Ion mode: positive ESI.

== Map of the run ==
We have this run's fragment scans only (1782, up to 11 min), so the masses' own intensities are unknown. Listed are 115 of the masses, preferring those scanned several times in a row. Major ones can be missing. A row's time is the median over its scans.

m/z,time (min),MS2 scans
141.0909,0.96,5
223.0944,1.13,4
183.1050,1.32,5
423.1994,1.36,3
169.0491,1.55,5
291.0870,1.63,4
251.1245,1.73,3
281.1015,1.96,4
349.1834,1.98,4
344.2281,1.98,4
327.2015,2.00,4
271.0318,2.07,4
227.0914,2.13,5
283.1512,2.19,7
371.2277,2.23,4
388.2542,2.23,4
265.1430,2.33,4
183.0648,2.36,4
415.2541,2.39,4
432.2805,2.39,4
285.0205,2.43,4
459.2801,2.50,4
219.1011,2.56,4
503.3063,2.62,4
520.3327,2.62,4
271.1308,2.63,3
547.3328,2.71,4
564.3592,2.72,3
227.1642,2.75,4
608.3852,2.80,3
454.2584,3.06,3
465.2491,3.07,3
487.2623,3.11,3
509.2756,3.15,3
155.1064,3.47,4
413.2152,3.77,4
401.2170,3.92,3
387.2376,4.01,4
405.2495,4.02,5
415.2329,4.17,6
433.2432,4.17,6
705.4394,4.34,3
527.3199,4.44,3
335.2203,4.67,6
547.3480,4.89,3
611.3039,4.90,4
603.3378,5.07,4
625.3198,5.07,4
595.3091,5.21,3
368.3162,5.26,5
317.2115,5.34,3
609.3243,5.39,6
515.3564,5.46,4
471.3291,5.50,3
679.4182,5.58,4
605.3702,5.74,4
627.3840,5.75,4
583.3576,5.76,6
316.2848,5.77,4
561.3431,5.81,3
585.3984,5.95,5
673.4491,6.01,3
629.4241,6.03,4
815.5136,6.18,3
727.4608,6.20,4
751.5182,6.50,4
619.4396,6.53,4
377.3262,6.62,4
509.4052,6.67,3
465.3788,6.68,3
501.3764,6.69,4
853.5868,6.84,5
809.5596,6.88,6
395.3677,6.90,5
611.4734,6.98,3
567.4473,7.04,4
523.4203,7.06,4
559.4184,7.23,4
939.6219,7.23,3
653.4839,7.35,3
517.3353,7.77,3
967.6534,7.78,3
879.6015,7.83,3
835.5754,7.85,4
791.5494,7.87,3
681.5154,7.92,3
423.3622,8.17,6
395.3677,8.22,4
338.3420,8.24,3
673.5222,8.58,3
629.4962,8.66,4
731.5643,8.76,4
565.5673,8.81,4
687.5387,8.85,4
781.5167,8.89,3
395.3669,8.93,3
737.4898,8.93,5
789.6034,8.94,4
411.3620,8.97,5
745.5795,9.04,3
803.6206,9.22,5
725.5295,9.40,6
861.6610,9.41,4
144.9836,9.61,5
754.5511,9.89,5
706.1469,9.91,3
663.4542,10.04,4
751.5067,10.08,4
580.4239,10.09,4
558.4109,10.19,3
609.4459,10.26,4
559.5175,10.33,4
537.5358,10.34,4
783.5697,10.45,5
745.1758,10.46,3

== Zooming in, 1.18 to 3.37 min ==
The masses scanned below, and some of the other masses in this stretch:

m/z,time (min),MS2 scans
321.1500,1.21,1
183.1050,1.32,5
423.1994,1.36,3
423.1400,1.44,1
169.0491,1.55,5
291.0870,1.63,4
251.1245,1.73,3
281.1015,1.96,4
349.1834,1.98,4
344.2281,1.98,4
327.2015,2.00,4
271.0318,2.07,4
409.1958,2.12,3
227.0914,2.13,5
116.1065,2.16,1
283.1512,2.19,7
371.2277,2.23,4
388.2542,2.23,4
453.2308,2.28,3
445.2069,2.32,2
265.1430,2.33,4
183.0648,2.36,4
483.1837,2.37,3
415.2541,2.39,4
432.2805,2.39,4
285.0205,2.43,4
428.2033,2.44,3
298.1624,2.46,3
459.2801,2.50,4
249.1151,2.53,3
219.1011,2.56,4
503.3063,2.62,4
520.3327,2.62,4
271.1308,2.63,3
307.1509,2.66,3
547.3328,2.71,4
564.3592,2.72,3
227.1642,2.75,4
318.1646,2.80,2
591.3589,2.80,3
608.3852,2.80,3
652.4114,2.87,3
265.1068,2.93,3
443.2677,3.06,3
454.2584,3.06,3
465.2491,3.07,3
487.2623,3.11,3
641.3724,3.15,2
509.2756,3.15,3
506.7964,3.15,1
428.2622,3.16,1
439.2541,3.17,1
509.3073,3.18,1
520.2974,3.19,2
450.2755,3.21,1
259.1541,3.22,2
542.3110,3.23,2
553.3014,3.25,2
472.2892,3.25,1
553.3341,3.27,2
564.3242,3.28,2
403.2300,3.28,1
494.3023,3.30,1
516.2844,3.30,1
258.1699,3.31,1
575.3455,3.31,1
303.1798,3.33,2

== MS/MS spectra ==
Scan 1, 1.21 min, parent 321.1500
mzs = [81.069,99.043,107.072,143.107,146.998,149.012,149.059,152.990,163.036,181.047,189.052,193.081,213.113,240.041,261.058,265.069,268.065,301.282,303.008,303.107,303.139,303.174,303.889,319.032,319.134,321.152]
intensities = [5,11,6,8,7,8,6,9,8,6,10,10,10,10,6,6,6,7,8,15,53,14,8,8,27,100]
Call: Mass differences fit H2O to 303.139. Fragments with one fitting formula: 143.107 C8H15O2+, 81.069 C6H9+. No confident formula. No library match.

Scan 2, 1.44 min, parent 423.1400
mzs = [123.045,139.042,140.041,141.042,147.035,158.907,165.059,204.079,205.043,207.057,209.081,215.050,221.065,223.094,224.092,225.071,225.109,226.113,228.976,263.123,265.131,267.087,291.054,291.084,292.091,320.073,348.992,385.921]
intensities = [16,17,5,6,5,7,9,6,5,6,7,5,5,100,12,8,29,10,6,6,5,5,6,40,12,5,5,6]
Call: Tentative composition C22H24NaO7+. A better scan would help confirm this. Confidence 0.78.
Annotated peaks: 123.045: C7H7O2+; 209.081: C11H13O4+; 221.065: C8H13O7+; 223.094: C10H16NaO4+; 225.109: C10H18NaO4+; 267.087: C13H15O6+; 291.084: C13H16NaO6+

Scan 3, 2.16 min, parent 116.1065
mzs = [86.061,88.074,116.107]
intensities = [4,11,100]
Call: The ion is C6H14NO+. A better scan would help confirm this.

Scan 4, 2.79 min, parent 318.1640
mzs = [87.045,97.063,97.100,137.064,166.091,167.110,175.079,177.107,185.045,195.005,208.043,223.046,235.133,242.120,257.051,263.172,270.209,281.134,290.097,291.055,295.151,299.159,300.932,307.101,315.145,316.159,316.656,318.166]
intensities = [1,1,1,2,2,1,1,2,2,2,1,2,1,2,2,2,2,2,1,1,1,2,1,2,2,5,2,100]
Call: Fragments with one fitting formula: 97.100 C7H13+, 87.045 C4H7O2+. No confident formula. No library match.

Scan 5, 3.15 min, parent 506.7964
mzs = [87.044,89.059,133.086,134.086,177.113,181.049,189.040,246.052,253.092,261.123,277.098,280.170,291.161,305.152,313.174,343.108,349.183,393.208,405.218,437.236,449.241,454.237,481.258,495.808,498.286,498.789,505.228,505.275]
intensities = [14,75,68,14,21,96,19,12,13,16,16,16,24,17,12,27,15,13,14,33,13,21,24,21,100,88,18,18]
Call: Fragments with one fitting formula: 133.086 C6H13O3+, 89.059 C4H9O2+, 87.044 C4H7O2+. Commonly read as 133.086 (polyethylene glycol unit), 89.059 (polyethylene glycol unit), though other structures fit. No confident formula. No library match.

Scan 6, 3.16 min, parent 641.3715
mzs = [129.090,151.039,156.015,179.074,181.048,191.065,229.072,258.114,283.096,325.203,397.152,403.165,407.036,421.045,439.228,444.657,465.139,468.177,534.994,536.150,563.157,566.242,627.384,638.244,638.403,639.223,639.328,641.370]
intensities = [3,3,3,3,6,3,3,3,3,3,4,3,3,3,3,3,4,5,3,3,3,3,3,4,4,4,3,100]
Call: Tentative composition C28H58NaO14+. This ion alone may not settle the call.

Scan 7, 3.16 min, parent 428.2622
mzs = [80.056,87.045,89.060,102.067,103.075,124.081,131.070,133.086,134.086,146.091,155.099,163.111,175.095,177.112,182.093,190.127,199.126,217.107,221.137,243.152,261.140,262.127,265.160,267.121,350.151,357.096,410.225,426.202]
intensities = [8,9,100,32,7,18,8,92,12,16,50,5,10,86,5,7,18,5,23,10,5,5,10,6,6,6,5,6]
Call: Tentative composition C22H38NO7+. A better scan would help confirm this. Confidence 0.79.
Annotated peaks: 87.045: C4H7O2+; 89.060: C4H9O2+; 103.075: C5H11O2+; 131.070: C6H11O3+; 133.086: C6H13O3+; 163.111: C11H15O+; 177.112: C8H17O4+; 217.107: C10H17O5+; 221.137: C10H21O5+; 262.127: C11H20NO6+; 267.121: C14H19O5+

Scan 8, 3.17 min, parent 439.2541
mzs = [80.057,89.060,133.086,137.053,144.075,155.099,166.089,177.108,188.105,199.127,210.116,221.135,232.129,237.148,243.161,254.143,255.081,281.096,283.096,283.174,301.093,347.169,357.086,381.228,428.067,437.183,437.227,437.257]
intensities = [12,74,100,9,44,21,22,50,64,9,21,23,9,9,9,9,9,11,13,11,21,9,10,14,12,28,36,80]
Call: Fragments with one fitting formula: 133.086 C6H13O3+, 89.060 C4H9O2+. Commonly read as 133.086 (polyethylene glycol unit), 89.060 (polyethylene glycol unit), though other structures fit. No confident formula. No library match.

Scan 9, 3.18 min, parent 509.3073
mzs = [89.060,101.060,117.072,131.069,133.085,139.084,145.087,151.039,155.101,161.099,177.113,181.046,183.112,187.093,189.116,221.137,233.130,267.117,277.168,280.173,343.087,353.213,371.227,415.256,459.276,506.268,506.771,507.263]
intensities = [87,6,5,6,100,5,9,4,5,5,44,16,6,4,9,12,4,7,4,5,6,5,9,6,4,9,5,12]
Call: Fragments with one fitting formula: 101.060 C5H9O2+, 89.060 C4H9O2+. Commonly read as 89.060 (polyethylene glycol unit), though other structures fit. No confident formula. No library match.

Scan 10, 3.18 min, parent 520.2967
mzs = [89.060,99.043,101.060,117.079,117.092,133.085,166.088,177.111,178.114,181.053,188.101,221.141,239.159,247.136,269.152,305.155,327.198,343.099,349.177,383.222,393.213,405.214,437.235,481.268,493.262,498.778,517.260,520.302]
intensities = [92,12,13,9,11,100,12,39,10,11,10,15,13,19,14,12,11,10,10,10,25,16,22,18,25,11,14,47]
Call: Fragments with one fitting formula: 101.060 C5H9O2+, 89.060 C4H9O2+. Commonly read as 89.060 (polyethylene glycol unit), though other structures fit. No confident formula. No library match.

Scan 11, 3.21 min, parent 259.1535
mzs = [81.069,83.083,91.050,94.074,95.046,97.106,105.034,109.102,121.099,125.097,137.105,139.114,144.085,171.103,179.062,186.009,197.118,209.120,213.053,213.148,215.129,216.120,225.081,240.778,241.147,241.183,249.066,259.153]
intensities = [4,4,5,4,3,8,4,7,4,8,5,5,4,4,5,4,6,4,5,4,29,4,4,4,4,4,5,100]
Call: Tentative composition C13H23O5+. A better scan would help confirm this.

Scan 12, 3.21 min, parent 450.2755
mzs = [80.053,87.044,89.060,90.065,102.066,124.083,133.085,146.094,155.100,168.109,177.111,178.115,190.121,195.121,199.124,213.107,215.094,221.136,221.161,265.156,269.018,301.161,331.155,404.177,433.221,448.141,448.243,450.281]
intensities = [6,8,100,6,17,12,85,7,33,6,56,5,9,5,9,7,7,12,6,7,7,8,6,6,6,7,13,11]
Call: Fragments with one fitting formula: 102.066 C3H8N3O+, 89.060 C4H9O2+, 87.044 C4H7O2+. Commonly read as 89.060 (polyethylene glycol unit), though other structures fit. No confident formula. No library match.

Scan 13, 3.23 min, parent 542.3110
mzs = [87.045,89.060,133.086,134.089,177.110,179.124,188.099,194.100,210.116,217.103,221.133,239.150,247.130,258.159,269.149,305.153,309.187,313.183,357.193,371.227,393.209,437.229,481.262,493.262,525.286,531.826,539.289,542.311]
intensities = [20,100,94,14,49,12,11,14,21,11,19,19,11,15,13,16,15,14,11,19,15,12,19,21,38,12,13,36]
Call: Mass differences fit NH3 to 525.286. Fragments with one fitting formula: 133.086 C6H13O3+, 89.060 C4H9O2+. Commonly read as 133.086 (polyethylene glycol unit), 89.060 (polyethylene glycol unit), though other structures fit. No confident formula. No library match.

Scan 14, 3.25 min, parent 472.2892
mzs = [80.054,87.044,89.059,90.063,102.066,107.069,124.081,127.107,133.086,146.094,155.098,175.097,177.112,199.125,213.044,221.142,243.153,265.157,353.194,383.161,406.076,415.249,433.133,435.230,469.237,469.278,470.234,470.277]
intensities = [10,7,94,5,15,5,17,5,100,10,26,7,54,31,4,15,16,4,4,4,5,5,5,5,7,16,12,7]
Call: Tentative composition C24H42NO8+. A better scan would help confirm this. Confidence 0.77.
Annotated peaks: 87.044: C4H7O2+; 89.059: C4H9O2+; 133.086: C6H13O3+; 175.097: C8H15O4+; 177.112: C8H17O4+; 221.142: C13H19NO2+•; 353.194: C19H29O6+

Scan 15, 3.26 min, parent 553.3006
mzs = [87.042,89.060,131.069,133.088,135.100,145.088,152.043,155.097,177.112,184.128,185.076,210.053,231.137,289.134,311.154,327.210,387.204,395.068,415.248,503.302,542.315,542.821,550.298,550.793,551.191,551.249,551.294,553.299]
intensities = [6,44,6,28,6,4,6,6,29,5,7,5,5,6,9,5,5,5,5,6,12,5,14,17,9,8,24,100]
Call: Tentative composition C29H45O10+.

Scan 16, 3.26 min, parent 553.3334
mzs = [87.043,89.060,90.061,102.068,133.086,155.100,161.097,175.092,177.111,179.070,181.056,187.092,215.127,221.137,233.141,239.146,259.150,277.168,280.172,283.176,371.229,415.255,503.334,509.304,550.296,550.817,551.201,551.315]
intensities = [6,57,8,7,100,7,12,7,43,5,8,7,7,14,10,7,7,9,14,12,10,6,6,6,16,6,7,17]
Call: Fragments with one fitting formula: 133.086 C6H13O3+, 89.060 C4H9O2+. Commonly read as 133.086 (polyethylene glycol unit), 89.060 (polyethylene glycol unit), though other structures fit. No confident formula. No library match.

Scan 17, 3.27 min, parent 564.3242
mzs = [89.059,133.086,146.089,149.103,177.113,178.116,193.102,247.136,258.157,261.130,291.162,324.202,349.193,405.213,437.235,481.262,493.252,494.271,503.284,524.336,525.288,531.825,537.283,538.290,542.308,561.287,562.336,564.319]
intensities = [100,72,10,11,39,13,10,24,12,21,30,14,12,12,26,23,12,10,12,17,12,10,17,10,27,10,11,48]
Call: Fragments with one fitting formula: 133.086 C6H13O3+, 89.059 C4H9O2+. Commonly read as 133.086 (polyethylene glycol unit), 89.059 (polyethylene glycol unit), though other structures fit. No confident formula. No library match.

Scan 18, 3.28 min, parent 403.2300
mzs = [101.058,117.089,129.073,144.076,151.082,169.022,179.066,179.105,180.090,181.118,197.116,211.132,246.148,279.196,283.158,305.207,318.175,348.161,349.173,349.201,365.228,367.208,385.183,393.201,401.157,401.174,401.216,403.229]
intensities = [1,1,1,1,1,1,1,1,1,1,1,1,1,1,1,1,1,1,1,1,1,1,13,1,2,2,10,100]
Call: Tentative composition C24H35O3S+. A better scan would help confirm this.

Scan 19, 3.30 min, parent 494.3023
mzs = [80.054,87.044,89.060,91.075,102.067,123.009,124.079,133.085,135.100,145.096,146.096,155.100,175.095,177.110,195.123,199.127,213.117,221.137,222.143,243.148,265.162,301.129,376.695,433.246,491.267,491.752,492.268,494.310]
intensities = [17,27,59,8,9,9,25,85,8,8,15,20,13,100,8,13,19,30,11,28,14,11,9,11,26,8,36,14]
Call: Fragments with one fitting formula: 146.096 C10H12N+, 91.075 C4H11O2+, 89.060 C4H9O2+, 87.044 C4H7O2+. Commonly read as 89.060 (polyethylene glycol unit), though other structures fit. No confident formula. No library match.

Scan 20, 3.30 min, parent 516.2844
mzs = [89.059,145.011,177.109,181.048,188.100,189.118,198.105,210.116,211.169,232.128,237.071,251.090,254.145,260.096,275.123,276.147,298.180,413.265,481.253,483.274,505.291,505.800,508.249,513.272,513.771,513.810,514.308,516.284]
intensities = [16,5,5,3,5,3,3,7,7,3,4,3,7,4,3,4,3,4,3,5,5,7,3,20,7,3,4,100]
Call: Tentative composition C22H46NO10S+. A better scan would help confirm this.

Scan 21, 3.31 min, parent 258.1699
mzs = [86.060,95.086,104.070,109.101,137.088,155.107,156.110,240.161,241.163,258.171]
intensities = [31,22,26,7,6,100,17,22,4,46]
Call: Ion C13H24NO4+, likely [M+H]+ of C13H23NO4; structure open. Confidence 0.78.
Annotated peaks: 86.060: C4H8NO+; 95.086: C7H11+; 104.070: C4H10NO2+; 109.101: C8H13+; 155.107: C9H15O2+; 258.171: precursor

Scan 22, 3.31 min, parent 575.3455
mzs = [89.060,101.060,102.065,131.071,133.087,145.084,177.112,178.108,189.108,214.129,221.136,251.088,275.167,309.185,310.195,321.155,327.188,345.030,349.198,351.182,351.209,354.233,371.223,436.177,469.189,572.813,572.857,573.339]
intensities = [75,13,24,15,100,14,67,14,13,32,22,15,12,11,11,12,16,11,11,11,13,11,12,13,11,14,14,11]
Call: Fragments with one fitting formula: 101.060 C5H9O2+, 89.060 C4H9O2+. Commonly read as 89.060 (polyethylene glycol unit), though other structures fit. No confident formula. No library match.

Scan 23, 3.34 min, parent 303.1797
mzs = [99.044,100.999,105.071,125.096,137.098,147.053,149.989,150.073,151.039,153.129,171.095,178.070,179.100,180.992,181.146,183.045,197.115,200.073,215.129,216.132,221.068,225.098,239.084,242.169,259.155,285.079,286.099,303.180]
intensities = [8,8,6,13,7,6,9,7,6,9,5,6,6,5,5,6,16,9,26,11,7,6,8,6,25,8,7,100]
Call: Tentative composition C15H27O6+. A better scan would help confirm this.

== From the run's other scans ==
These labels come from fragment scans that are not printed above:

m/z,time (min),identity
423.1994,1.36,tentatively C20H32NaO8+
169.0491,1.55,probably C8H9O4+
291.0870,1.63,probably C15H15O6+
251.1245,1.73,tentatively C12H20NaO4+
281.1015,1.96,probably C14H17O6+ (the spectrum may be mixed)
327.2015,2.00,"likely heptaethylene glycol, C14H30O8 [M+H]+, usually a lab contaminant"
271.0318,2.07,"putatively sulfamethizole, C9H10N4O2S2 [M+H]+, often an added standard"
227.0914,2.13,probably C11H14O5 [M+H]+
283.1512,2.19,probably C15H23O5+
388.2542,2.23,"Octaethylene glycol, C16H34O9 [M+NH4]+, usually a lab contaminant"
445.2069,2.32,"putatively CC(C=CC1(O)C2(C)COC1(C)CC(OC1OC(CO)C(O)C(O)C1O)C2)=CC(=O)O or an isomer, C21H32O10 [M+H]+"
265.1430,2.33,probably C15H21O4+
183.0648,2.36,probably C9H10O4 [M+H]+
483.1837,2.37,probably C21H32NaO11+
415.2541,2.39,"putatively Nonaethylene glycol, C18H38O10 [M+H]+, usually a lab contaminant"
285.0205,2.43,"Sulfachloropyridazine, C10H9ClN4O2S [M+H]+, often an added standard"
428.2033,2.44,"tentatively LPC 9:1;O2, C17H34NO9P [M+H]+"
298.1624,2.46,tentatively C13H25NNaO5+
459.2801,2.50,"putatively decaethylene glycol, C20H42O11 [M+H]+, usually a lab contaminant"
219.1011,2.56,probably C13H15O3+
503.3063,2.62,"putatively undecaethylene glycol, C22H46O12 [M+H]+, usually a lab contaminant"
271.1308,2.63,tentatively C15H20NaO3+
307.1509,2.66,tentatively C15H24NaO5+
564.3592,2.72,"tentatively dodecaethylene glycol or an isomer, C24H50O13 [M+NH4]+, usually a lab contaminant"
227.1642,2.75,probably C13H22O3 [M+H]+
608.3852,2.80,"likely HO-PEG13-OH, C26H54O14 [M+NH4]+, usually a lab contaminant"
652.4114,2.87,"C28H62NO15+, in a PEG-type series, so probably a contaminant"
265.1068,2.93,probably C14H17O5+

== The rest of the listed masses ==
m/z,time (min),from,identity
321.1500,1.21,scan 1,unlabelled
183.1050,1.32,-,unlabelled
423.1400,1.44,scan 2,tentatively C22H24NaO7+
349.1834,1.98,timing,"probably [M+Na]+ of the molecule that gives 327.2015 (likely heptaethylene glycol), usually a lab contaminant"
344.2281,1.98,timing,"probably [M+NH4]+ of the molecule that gives 327.2015 (likely heptaethylene glycol), usually a lab contaminant"
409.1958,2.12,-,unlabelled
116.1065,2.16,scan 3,probably C6H14NO+
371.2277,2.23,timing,"probably [M+H]+ of the molecule that gives 388.2542 (Octaethylene glycol), usually a lab contaminant"
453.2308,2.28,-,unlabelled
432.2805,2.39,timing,"probably [M+NH4]+ of the molecule that gives 415.2541 (putatively Nonaethylene glycol), usually a lab contaminant"
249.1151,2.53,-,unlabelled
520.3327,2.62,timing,"probably [M+NH4]+ of the molecule that gives 503.3063 (putatively undecaethylene glycol), usually a lab contaminant"
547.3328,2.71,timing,"probably [M+H]+ of the molecule that gives 564.3592 (tentatively dodecaethylene glycol or an isomer), usually a lab contaminant"
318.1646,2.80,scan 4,unlabelled
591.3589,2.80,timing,"probably [M+H]+ of the molecule that gives 608.3852 (likely HO-PEG13-OH), usually a lab contaminant"
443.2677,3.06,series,"likely a PEG-type polymer or detergent, one of a series 44.026 Da apart in neutral mass"
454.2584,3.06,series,"likely a PEG-type polymer or detergent, one of a series 44.026 Da apart in neutral mass"
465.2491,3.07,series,"likely a PEG-type polymer or detergent, one of a series 44.026 Da apart in neutral mass"
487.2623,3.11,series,"likely a PEG-type polymer or detergent, one of a series 44.026 Da apart in neutral mass"
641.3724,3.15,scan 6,tentatively C28H58NaO14+
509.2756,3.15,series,"likely a PEG-type polymer or detergent, one of a series 44.026 Da apart in neutral mass"
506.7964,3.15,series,"likely a PEG-type polymer or detergent, one of a series 44.026 Da apart in neutral mass"
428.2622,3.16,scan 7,"tentatively C22H38NO7+, in a PEG-type series, so probably a contaminant"
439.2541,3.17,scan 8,unlabelled
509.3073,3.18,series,"likely a PEG-type polymer or detergent, one of a series 44.026 Da apart in neutral mass"
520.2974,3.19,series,"likely a PEG-type polymer or detergent, one of a series 44.026 Da apart in neutral mass"
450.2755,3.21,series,"likely a PEG-type polymer or detergent, one of a series 44.026 Da apart in neutral mass"
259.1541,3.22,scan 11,"tentatively C13H23O5+, in a PEG-type series, so probably a contaminant"
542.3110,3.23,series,"likely a PEG-type polymer or detergent, one of a series 44.026 Da apart in neutral mass"
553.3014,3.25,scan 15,"tentatively C29H45O10+, in a PEG-type series, so probably a contaminant"
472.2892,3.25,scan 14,"tentatively C24H42NO8+, in a PEG-type series, so probably a contaminant"
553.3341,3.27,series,"likely a PEG-type polymer or detergent, one of a series 44.026 Da apart in neutral mass"
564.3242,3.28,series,"likely a PEG-type polymer or detergent, one of a series 44.026 Da apart in neutral mass"
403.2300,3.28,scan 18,tentatively C24H35O3S+
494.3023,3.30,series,"likely a PEG-type polymer or detergent, one of a series 44.026 Da apart in neutral mass"
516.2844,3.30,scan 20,tentatively C22H46NO10S+
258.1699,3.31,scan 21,probably C13H23NO4 [M+H]+
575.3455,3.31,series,"likely a PEG-type polymer or detergent, one of a series 44.026 Da apart in neutral mass"
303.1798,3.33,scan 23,"tentatively C15H27O6+, in a PEG-type series, so probably a contaminant"

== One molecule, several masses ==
- At 2.00 min, 3 masses probably come from one molecule, likely heptaethylene glycol (C14H30O8), usually a lab contaminant: 327.2015 [M+H]+, 349.1834 [M+Na]+ and 344.2281 [M+NH4]+.
- At 2.23 min, 2 masses probably come from one molecule, Octaethylene glycol (C16H34O9), usually a lab contaminant: 388.2542 [M+NH4]+ and 371.2277 [M+H]+.
- At 2.39 min, 2 masses probably come from one molecule, putatively Nonaethylene glycol (C18H38O10), usually a lab contaminant: 415.2541 [M+H]+ and 432.2805 [M+NH4]+.
- At 2.62 min, 2 masses probably come from one molecule, putatively undecaethylene glycol (C22H46O12), usually a lab contaminant: 503.3063 [M+H]+ and 520.3327 [M+NH4]+.
- At 2.72 min, 2 masses probably come from one molecule, tentatively dodecaethylene glycol or an isomer (C24H50O13), usually a lab contaminant: 564.3592 [M+NH4]+ and 547.3328 [M+H]+.
- At 2.80 min, 2 masses probably come from one molecule, likely HO-PEG13-OH (C26H54O14), usually a lab contaminant: 608.3852 [M+NH4]+ and 591.3589 [M+H]+.